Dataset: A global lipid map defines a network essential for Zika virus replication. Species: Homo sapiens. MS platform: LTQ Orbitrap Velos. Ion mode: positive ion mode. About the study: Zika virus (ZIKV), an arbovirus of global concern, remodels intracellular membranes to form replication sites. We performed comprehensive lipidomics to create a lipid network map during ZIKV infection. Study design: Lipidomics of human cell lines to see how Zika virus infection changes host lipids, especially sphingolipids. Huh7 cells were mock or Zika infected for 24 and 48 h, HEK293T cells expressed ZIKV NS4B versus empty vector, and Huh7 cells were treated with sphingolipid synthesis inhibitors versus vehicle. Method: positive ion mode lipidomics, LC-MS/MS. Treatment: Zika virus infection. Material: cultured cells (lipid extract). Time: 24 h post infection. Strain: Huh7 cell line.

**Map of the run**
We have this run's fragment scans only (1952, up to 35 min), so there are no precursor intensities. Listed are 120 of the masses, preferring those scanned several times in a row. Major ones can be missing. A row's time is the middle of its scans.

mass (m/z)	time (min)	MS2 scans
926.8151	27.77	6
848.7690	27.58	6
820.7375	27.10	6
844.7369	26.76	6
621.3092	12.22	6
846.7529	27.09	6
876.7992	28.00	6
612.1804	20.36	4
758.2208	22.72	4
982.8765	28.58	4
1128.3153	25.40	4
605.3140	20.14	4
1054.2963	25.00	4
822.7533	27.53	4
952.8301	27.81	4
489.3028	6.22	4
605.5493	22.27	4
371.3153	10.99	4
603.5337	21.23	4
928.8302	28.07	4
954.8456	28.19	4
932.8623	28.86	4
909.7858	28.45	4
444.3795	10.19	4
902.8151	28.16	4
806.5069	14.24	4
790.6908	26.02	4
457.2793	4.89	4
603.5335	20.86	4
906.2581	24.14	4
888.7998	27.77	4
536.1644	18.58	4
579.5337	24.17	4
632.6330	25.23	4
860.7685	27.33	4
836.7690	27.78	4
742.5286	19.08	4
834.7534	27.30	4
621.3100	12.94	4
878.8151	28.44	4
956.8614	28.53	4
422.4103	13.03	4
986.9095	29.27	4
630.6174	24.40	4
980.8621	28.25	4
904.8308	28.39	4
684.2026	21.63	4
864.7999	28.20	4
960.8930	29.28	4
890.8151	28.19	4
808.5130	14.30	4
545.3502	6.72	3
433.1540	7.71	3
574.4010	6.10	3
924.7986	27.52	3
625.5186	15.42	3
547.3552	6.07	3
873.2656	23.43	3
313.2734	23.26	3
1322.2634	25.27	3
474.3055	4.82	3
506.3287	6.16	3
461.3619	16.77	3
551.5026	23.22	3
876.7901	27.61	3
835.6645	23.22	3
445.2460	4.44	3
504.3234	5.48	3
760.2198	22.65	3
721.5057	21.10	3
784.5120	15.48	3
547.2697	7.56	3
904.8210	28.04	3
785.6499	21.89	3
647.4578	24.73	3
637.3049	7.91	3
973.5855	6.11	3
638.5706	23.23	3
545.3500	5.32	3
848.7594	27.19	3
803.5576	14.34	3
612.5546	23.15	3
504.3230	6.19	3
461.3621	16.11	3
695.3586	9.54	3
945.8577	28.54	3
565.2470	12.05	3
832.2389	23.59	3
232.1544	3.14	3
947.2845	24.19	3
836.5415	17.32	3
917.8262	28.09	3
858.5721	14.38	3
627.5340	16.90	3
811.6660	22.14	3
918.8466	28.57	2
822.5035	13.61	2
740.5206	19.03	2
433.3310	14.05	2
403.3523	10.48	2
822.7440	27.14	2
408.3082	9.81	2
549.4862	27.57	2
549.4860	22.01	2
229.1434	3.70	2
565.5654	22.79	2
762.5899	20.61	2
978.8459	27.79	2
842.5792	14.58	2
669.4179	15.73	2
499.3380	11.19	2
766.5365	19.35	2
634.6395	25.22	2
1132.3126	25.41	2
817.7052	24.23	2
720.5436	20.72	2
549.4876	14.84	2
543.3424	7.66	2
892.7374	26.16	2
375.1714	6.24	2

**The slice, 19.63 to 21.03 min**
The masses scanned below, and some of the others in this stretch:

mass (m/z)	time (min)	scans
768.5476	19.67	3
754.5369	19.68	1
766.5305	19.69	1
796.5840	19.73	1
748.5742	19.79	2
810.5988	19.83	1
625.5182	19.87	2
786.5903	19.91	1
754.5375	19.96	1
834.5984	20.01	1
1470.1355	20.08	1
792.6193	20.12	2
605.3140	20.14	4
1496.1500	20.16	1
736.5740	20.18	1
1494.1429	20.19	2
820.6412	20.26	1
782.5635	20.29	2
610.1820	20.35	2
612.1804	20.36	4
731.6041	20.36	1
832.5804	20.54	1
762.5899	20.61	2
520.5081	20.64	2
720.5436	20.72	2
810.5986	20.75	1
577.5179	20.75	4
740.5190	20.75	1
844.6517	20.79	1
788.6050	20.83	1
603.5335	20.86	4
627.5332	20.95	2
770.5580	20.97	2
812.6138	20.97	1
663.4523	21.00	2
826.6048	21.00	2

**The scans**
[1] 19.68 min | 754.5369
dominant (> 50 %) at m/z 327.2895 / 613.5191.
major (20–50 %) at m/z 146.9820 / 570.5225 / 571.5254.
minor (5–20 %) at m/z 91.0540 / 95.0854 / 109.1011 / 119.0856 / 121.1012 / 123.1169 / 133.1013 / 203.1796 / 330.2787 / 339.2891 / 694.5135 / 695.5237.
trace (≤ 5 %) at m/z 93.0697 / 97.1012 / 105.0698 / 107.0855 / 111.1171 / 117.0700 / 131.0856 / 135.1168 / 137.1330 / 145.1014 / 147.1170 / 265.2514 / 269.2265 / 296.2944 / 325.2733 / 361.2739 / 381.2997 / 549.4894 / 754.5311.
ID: C42H77NO8P+; most likely C42H76NO8P as [M+H]+. No structure assigned.
Fragment ions:
- 91.0540: C7H7+
- 95.0854: C7H11+
- 97.1012: C7H13+
- 109.1011: C8H13+
- 119.0856: C9H11+
- 121.1012: C9H13+
- 123.1169: C9H15+
- 133.1013: C10H13+
- 203.1796: C15H23+
- 327.2895: C20H39O3+
- 330.2787: C22H36NO+
- 339.2891: C21H39O3+
- 570.5225: C38H68NO2+
- 613.5191: C40H69O4+
- 695.5237: C40H74NO6P+•
- 754.5311: precursor

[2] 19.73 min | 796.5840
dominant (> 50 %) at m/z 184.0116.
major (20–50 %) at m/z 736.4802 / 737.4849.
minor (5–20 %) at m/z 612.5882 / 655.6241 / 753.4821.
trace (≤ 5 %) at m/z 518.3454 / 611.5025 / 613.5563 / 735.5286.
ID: Ion formula probably C45H83NO8P+. A better scan would help confirm this.

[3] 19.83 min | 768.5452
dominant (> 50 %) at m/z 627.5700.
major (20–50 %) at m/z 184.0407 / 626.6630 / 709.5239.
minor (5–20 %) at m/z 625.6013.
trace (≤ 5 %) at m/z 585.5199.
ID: Ion formula probably C43H77NO8P+. Class: Glycerophospholipids. What was isolated is the M+2 isotope of that ion.

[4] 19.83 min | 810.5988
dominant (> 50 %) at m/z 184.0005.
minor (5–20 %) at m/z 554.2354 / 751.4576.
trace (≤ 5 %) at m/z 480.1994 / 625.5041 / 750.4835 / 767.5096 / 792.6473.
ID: Likely the lipid PC 38:4 (C46H84NO8P, [M+H]+).
Fragment ions:
- 184.0005: C3H7NO6P+

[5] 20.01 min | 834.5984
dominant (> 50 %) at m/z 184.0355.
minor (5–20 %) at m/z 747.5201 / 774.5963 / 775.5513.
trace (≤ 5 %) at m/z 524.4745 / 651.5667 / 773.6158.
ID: Ion formula probably C48H85NO8P+. A better scan would help confirm this.

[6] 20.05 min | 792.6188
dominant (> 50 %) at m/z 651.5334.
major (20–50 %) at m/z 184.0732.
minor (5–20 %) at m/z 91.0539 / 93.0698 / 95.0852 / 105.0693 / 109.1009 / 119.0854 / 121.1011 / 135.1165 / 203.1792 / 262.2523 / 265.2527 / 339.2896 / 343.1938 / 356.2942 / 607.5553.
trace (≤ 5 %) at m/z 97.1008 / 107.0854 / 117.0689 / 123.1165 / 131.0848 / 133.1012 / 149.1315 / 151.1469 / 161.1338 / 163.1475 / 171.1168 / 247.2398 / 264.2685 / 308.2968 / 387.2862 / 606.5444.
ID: Fragments with one fitting formula: 135.1165 C10H15+, 121.1011 C9H13+, 119.0854 C9H11+, 109.1009 C8H13+, 105.0693 C8H9+, 95.0852 C7H11+, 93.0698 C7H9+, 91.0539 C7H7+.

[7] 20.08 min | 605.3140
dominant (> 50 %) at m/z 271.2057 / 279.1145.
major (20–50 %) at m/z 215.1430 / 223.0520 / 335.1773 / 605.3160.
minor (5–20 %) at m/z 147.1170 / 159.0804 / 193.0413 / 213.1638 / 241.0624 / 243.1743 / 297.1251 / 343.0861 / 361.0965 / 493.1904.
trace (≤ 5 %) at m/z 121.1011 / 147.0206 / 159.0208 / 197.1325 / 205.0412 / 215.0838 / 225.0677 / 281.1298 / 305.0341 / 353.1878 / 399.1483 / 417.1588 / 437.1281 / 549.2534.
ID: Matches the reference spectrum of Bis (2,4-di-tert-butylphenyl) pentaerythritol diphosphite. Formula C33H50O6P2, ion [M+H]+, structure O(c1ccc(C(C)(C)C)cc1C(C)(C)C)P1OCC2(CO1)COP(Oc1ccc(C(C)(C)C)cc1C(C)(C)C)OC2.
Fragment ions:
- 159.0804: C11H11O+
- 213.1638: C16H21+
- 215.1430: C15H19O+
- 223.0520: C11H12O3P+
- 243.1743: C17H23O+
- 271.2057: C19H27O+
- 279.1145: C15H20O3P+
- 335.1773: C19H28O3P+
- 605.3160: precursor

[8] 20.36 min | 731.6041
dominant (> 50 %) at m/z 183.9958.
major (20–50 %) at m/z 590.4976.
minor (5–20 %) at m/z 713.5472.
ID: Ion formula probably C41H84N2O6P+. A better scan would help confirm this.

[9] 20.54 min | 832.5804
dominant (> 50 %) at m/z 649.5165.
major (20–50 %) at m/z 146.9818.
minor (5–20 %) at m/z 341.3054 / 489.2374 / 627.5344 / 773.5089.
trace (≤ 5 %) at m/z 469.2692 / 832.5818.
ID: A weak lead: PC 38:4, C46H84NO8P, [M+Na]+.
Fragment ions:
- 146.9818: C2H5NaO4P+
- 341.3054: C21H41O3+
- 489.2374: C25H39NaO6P+
- 773.5089: C43H75NaO8P+ (C3H9N lost)
- 832.5818: precursor

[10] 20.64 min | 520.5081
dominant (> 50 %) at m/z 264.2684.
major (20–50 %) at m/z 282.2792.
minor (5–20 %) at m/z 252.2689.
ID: Level 3: Cer 18:1;O2/16:0 | C34H67NO3 | [M+H-H2O]+. Double-bond positions are not determined.
Fragment ions:
- 252.2689: C17H34N+
- 264.2684: C18H34N+
- 282.2792: C18H36NO+

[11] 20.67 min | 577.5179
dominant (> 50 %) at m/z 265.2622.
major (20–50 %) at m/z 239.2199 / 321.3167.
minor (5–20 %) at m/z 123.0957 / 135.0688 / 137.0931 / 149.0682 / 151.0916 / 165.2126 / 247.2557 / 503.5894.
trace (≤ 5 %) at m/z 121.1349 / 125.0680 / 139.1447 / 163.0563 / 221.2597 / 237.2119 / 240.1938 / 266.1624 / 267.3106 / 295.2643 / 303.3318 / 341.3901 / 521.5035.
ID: The ion is C37H69O4+. A better scan would help confirm this.

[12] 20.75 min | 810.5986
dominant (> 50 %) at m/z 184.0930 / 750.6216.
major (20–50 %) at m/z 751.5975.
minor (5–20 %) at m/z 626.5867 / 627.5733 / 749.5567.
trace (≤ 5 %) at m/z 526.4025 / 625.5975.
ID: Ion formula probably C46H85NO8P+. A better scan would help confirm this.

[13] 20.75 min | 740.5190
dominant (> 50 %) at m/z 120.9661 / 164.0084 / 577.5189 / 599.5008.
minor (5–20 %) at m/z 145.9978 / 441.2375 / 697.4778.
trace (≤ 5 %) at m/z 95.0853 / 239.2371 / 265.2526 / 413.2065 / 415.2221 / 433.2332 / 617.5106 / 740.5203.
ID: C39H76NNaO8P+; most likely C39H76NO8P as [M+Na]+. No structure assigned. Class: Glycerophospholipids.
Fragment ions:
- 145.9978: C2H6NNaO3P+
- 164.0084: C2H8NNaO4P+
- 441.2375: C21H39NaO6P+
- 599.5008: C37H68NaO4+
- 697.4778: C37H71NaO8P+ (C2H5N lost)
- 740.5203: precursor

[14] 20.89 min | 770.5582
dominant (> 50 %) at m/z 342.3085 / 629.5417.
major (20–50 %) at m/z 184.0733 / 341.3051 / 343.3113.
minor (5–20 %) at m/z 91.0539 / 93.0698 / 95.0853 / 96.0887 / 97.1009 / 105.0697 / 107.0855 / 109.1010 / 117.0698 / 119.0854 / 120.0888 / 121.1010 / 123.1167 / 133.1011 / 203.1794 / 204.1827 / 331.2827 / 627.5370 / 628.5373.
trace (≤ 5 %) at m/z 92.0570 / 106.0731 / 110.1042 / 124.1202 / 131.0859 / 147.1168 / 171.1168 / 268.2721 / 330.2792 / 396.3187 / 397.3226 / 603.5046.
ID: Mass differences fit C2H8NO4P to 629.5417. Fragments with one fitting formula: 133.1011 C10H13+, 123.1167 C9H15+, 121.1010 C9H13+, 119.0854 C9H11+, 117.0698 C9H9+, 109.1010 C8H13+, 107.0855 C8H11+, 105.0697 C8H9+, 97.1009 C7H13+, 95.0853 C7H11+, 93.0698 C7H9+, 91.0539 C7H7+.

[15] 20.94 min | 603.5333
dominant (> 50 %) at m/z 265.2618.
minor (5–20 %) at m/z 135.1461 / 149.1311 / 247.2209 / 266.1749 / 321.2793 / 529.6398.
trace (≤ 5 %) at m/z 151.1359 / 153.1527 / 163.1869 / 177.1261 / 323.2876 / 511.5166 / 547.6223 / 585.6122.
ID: The ion is C39H71O4+. A better scan would help confirm this. Some main peaks are unassigned, so the spectrum may be mixed.

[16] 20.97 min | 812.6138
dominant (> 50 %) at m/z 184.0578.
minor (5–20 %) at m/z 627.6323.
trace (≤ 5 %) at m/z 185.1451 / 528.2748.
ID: Ion formula probably C46H87NO8P+.

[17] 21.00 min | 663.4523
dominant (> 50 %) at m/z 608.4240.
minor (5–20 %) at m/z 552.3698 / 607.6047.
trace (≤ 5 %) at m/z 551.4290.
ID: The ion is C42H64O4P+. A better scan would help confirm this.

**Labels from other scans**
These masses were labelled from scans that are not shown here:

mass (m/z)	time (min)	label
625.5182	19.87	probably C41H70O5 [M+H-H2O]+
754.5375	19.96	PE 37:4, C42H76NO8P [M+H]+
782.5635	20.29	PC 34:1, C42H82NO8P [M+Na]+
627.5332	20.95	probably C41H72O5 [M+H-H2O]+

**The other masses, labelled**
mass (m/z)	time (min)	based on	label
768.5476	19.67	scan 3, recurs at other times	perhaps an isotope peak of C43H77NO8P+ (perhaps background, or a peak's tail)
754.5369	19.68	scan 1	probably C42H76NO8P [M+H]+
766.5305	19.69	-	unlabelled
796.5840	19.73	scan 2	tentatively C45H83NO8P+
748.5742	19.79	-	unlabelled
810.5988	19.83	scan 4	likely PC 38:4, C46H84NO8P [M+H]+
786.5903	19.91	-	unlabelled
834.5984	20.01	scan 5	tentatively C48H85NO8P+
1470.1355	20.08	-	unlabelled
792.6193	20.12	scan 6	unlabelled
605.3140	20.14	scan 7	putatively Bis (2,4-di-tert-butylphenyl) pentaerythritol diphosphite, C33H50O6P2 [M+H]+, usually a lab contaminant
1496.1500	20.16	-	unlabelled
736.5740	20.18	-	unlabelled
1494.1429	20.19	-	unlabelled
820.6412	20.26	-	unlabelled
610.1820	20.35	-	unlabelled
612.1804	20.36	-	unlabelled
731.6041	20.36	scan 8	tentatively C41H84N2O6P+
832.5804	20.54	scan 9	tentatively PC 38:4, C46H84NO8P [M+Na]+
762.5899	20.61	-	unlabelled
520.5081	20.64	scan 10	Cer 18:1;O2/16:0, C34H67NO3 [M+H-H2O]+
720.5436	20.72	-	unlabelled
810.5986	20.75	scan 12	tentatively C46H85NO8P+
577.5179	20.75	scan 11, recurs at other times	probably C37H69O4+ (perhaps background, or a peak's tail)
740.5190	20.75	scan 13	probably C39H76NO8P [M+Na]+
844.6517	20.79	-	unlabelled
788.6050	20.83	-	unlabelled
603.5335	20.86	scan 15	probably C39H71O4+ (the spectrum may be mixed)
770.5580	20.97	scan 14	unlabelled
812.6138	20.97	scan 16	tentatively C46H87NO8P+
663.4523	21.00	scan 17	probably C42H64O4P+
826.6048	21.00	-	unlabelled